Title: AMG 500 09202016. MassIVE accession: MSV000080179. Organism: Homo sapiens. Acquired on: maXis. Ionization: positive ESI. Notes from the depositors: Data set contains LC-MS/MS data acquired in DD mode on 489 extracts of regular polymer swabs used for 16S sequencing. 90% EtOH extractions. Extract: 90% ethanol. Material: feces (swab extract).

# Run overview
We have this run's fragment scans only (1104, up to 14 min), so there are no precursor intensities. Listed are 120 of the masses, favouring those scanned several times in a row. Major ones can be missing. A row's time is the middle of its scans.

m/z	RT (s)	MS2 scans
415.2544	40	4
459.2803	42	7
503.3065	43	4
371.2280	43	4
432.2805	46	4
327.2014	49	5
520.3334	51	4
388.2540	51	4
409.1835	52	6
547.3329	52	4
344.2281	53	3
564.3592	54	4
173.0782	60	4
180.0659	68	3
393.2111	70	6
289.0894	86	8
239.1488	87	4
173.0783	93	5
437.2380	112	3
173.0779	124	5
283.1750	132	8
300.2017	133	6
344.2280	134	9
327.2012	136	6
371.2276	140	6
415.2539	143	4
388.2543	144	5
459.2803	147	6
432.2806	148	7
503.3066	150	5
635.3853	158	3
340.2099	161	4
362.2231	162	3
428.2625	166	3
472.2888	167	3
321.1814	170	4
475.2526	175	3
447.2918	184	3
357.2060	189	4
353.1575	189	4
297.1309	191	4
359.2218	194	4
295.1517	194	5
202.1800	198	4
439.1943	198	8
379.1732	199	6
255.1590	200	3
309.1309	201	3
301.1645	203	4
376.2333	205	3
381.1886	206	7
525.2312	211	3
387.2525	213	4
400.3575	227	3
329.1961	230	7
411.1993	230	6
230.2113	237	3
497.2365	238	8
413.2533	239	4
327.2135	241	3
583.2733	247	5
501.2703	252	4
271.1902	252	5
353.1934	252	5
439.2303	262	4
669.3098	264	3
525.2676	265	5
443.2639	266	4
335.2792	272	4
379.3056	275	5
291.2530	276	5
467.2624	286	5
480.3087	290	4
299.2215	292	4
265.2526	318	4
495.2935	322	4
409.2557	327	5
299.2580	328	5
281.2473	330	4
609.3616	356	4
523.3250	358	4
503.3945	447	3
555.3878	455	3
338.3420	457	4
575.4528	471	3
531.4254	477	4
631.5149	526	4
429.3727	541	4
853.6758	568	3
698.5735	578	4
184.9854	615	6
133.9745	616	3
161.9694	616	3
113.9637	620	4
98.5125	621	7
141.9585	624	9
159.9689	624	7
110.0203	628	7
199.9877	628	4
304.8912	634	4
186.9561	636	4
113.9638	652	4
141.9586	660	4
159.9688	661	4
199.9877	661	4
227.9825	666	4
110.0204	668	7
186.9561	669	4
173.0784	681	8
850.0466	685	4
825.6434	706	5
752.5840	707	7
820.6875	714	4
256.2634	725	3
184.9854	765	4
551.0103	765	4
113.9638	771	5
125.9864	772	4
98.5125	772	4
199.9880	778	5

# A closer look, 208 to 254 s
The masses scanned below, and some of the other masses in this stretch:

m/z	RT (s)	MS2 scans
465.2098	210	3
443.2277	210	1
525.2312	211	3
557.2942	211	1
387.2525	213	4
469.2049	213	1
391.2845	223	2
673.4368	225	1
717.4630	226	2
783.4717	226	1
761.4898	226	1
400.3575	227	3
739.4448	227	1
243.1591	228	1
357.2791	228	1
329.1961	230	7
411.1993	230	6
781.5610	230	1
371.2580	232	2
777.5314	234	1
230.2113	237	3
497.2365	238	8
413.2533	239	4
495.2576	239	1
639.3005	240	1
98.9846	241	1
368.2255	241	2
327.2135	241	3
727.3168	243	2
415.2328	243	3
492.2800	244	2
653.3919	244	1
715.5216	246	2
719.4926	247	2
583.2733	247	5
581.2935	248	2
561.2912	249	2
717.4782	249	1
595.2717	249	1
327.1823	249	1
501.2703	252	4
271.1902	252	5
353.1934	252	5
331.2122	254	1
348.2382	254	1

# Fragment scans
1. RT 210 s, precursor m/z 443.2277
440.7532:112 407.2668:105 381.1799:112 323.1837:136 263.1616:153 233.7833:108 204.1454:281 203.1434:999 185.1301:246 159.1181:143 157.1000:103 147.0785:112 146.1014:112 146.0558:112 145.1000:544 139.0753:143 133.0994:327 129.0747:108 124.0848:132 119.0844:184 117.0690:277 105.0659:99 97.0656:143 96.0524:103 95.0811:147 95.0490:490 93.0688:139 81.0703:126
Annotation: Ion formula probably C22H35O9+.

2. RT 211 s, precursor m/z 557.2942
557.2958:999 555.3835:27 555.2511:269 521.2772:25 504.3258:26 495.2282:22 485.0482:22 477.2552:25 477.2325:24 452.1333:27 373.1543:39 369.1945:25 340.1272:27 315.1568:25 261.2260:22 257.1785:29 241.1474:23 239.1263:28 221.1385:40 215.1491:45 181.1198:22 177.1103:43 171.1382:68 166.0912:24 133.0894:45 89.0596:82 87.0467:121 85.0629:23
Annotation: Fragments with one fitting formula: 171.1382 C10H19O2+, 89.0596 C4H9O2+. Possible markers: 89.0596 (polyethylene glycol unit).

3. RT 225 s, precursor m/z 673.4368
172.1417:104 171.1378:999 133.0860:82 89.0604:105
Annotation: Tentatively CCCCCCCC(=O)OCCOCCOCCOCCOCCOCCOCCOCCOCCOCCOCCOCCO (C32H64O14, [M+H]+). Likely class: Fatty Acyls.
Possible structures for C32H64O14 [M+H]+ (probability):
- CCCCCCCC(=O)OCCOCCOCCOCCOCCOCCOCCOCCOCCOCCOCCOCCO (0.69)
- CCCCC(CC)C(=O)OCCOCCOCCOCCOCCOCCOCCOCCOCCOCCOCCOCCO (0.08)
- none of these (0.23)
Peak formulas, by exact mass:
- 89.0604 = C4H9O2+
- 133.0860 = C6H13O3+
- 171.1378 = C10H19O2+

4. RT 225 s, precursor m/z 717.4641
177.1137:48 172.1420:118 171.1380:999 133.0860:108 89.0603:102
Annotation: [M+H]+ of C34H68O15, probably CCCCCCCC(=O)OCCOCCOCCOCCOCCOCCOCCOCCOCCOCCOCCOCCOCCO. Likely class: Fatty Acyls.
Possible structures for C34H68O15 [M+H]+ (probability):
- CCCCCCCC(=O)OCCOCCOCCOCCOCCOCCOCCOCCOCCOCCOCCOCCOCCO (0.75)
- none of these (0.25)
Peak formulas, by exact mass:
- 89.0603 = C4H9O2+ from *CCOCCO
- 133.0860 = C6H13O3+ from *CCOCCOCCO
- 171.1380 = C10H19O2+ from *CCOC(=O)CCCCCCC

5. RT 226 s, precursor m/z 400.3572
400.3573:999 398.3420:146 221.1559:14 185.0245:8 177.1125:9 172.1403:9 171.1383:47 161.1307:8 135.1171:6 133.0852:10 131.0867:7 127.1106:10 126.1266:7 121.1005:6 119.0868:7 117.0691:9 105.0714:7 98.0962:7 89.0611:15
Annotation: Ion formula probably C27H46NO+.

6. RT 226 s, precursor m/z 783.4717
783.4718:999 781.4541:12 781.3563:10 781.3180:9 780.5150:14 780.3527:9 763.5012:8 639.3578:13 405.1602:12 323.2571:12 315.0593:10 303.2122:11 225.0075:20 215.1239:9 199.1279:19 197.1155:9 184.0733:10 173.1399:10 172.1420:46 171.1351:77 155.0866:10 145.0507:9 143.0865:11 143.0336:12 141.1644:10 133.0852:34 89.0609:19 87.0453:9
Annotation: Ion formula probably C36H72NaO16+.

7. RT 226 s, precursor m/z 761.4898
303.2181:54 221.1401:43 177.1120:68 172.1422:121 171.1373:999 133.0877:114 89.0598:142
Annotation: Ion formula probably C36H73O16+. This scan alone may not settle the call.
Possible structures for C36H72O16 [M+H]+ (probability):
- CCCCC(CC)C(=O)OCCOCCOCCOCCOCCOCCOCCOCCOCCOCCOCCOCCOCCOCCO (0.11)
- CCCCCCCC(=O)OCCOCCOCCOCCOCCOCCOCCOCCOCCOCCOCCOCCOCCOCCO (0.09)
- none of these (0.80)
Peak formulas, by exact mass:
- 89.0598 = C4H9O2+
- 171.1373 = C10H19O2+
- 177.1120 = C8H17O4+

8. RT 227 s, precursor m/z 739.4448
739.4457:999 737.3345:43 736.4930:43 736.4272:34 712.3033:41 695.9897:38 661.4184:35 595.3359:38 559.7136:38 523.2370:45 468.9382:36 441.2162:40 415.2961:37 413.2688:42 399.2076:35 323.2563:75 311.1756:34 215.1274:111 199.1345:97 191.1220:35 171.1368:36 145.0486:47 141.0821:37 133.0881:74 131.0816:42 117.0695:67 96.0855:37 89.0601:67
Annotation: Appears at about the same time as scan 4, and together they fit one molecule, C34H68O15, as [M+H]+ there and [M+Na]+ here. That would make the ion C34H68NaO15+.

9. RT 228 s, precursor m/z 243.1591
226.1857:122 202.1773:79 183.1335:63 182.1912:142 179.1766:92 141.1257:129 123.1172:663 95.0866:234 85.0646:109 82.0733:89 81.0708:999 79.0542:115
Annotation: Likely formula C13H22O4 ([M+H]+, ion C13H23O4+). This scan alone may not settle the call.
Peak formulas, by exact mass:
- 79.0542 = C6H7+
- 81.0708 = C6H9+
- 85.0646 = C5H9O+
- 123.1172 = C9H15+

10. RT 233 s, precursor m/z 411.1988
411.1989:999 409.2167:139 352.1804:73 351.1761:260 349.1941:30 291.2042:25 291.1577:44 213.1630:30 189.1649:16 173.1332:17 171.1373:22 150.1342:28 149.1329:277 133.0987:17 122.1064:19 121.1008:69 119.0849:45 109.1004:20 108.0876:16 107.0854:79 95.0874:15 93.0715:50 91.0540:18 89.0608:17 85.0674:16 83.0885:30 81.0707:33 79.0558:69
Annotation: Likely formula C19H32O8 ([M+Na]+, ion C19H32NaO8+).

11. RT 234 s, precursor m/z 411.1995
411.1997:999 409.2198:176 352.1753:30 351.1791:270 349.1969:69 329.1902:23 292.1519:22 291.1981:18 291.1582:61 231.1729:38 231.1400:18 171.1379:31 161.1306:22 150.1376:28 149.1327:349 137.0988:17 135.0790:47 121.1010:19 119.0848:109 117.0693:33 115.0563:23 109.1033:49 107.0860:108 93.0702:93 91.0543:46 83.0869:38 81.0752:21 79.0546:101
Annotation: Likely formula C19H32O8 ([M+Na]+, ion C19H32NaO8+). Likely class: Carboxylic acids and derivatives.
Peak formulas, by exact mass:
- 79.0546 = C6H7+
- 91.0543 = C7H7+
- 93.0702 = C7H9+
- 107.0860 = C8H11+
- 117.0693 = C9H9+
- 119.0848 = C9H11+
- 121.1010 = C9H13+
- 135.0790 = C7H12NaO+
- 149.1327 = C11H17+
- 171.1379 = C10H19O2+
- 231.1729 = C14H24NaO+
- 291.1582 = C17H23O4+
- 351.1791 = C17H28NaO6+
- 411.1997 = C19H32NaO8+ precursor

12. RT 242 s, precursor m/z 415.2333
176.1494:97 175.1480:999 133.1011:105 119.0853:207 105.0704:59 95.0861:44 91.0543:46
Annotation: Likely formula C21H34O8 ([M+H]+, ion C21H35O8+).
Possible structures for C21H34O8 [M+H]+ (probability):
- CC(=O)OC(C)C=CC1=C(C)CC(OC2OC(CO)C(O)C(O)C2O)CC1(C)C (in silico) (0.11)
- none of these (0.89)
Peak formulas, by exact mass:
- 91.0543 = C7H7+
- 95.0861 = C7H11+
- 105.0704 = C8H9+
- 119.0853 = C9H11+
- 133.1011 = C10H13+
- 175.1480 = C13H19+

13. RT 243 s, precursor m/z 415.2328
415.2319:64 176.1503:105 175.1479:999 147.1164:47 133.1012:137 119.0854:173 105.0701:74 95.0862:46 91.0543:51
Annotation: Likely formula C21H34O8 ([M+H]+, ion C21H35O8+).
Possible structures for C21H34O8 [M+H]+ (probability):
- CC(=O)OC(C)C=CC1=C(C)CC(OC2OC(CO)C(O)C(O)C2O)CC1(C)C (in silico) (0.11)
- none of these (0.89)
Peak formulas, by exact mass:
- 91.0543 = C7H7+
- 95.0862 = C7H11+
- 105.0701 = C8H9+
- 119.0854 = C9H11+
- 133.1012 = C10H13+
- 147.1164 = C11H15+
- 175.1479 = C13H19+
- 415.2319 = C21H35O8+ precursor

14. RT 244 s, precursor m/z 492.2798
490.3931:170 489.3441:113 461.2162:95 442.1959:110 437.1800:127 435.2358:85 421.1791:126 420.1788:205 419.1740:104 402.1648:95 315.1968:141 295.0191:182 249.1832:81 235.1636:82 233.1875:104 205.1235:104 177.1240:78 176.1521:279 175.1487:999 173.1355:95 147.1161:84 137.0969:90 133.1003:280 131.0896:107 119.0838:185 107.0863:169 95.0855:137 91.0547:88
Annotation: Ion formula probably C23H42NO10+.

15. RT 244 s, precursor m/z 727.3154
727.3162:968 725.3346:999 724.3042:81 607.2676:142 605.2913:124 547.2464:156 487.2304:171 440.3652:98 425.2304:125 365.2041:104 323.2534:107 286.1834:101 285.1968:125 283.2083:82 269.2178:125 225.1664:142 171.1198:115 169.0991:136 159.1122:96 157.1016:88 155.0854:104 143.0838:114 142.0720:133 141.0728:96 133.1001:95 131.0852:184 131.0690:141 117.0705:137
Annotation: Fragments with one fitting formula: 157.1016 C12H13+, 155.0854 C12H11+, 131.0852 C10H11+.

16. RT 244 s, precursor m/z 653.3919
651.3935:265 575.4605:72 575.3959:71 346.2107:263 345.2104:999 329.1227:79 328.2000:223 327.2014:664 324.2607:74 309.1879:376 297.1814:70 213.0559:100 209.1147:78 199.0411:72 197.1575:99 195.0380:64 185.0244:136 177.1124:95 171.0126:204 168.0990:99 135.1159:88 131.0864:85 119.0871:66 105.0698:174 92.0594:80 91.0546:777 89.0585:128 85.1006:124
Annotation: Ion formula probably C36H61O6S2+. The call may need more than this one scan.
Peak formulas, by exact mass:
- 85.1006 = C6H13+
- 91.0546 = C7H7+
- 105.0698 = C8H9+
- 131.0864 = C10H11+
- 135.1159 = C10H15+
- 309.1879 = C18H29O2S+
- 345.2104 = C18H33O4S+
- 575.3959 = C35H59O2S2+

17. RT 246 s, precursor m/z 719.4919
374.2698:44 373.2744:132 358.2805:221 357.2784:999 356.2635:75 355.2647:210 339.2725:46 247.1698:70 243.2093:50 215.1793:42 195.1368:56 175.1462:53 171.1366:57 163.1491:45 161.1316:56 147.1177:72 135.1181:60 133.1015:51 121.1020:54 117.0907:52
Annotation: Fragments with one fitting formula: 133.1015 C10H13+, 117.0907 C6H13O2+.

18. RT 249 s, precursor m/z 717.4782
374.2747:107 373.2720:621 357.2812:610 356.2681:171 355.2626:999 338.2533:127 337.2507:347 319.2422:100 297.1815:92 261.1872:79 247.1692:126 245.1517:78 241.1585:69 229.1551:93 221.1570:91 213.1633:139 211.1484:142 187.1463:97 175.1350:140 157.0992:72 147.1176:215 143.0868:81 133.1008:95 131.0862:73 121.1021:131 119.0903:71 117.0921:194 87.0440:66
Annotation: Fragments with one fitting formula: 133.1008 C10H13+, 87.0440 C4H7O2+.

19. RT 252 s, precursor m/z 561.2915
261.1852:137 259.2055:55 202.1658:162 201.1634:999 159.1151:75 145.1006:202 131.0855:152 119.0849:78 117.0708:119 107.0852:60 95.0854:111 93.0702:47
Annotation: Fragments with one fitting formula: 131.0855 C10H11+, 107.0852 C8H11+, 95.0854 C7H11+.

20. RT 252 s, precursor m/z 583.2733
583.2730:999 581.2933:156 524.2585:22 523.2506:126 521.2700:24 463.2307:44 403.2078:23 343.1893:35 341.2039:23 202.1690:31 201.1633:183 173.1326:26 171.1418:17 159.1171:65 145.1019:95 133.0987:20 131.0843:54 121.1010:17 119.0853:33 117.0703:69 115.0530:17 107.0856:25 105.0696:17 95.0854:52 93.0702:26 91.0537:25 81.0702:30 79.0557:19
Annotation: Fragments with one fitting formula: 173.1326 C13H17+, 159.1171 C12H15+, 121.1010 C9H13+, 119.0853 C9H11+, 117.0703 C9H9+, 107.0856 C8H11+, 105.0696 C8H9+, 95.0854 C7H11+, 93.0702 C7H9+, 81.0702 C6H9+.

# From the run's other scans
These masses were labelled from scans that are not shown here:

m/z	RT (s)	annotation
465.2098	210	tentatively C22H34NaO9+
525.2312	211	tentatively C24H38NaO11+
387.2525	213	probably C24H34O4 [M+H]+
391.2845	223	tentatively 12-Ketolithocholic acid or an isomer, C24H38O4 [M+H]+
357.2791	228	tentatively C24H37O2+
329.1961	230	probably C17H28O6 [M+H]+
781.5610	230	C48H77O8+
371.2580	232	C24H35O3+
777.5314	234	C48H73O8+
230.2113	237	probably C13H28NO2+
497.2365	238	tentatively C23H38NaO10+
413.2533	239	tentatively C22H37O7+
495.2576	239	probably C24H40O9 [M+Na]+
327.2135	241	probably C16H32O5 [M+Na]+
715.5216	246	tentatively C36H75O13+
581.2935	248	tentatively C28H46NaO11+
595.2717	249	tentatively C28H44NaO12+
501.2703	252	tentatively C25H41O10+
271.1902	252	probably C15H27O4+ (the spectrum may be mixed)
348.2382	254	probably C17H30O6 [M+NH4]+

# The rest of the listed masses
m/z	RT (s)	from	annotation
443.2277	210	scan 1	tentatively C22H35O9+
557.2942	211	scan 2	not assigned
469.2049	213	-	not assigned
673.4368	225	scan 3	tentatively CCCCCCCC(=O)OCCOCCOCCOCCOCCOCCOCCOCCOCCOCCOCCOCCO, C32H64O14 [M+H]+, usually a lab contaminant
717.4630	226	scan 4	likely CCCCCCCC(=O)OCCOCCOCCOCCOCCOCCOCCOCCOCCOCCOCCOCCOCCO, C34H68O15 [M+H]+, usually a lab contaminant
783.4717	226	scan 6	tentatively C36H72NaO16+
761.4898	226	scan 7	tentatively C36H73O16+
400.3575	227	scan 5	tentatively C27H46NO+
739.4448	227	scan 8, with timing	probably [M+Na]+ of the molecule that gives 717.4630 (C34H68O15), usually a lab contaminant
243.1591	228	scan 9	probably C13H22O4 [M+H]+
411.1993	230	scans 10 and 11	probably C19H32O8 [M+Na]+
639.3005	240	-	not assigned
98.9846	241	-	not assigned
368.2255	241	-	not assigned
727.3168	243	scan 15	not assigned
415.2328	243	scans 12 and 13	probably C21H34O8 [M+H]+
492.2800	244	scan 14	tentatively C23H42NO10+
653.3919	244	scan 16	tentatively C36H61O6S2+
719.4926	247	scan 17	not assigned
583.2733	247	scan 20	not assigned
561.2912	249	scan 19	not assigned
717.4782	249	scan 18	not assigned
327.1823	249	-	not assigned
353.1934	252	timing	probably [M+Na]+ of the molecule that gives 348.2382 (C17H30O6)
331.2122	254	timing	probably [M+H]+ of the molecule that gives 348.2382 (C17H30O6)

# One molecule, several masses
- At 226 s, 2 masses probably come from one molecule, likely CCCCCCCC(=O)OCCOCCOCCOCCOCCOCCOCCOCCOCCOCCOCCOCCOCCO (C34H68O15), usually a lab contaminant: 717.4630 [M+H]+ and 739.4448 [M+Na]+.
- At 254 s, 3 masses probably come from one molecule, C17H30O6: 348.2382 [M+NH4]+, 331.2122 [M+H]+ and 353.1934 [M+Na]+.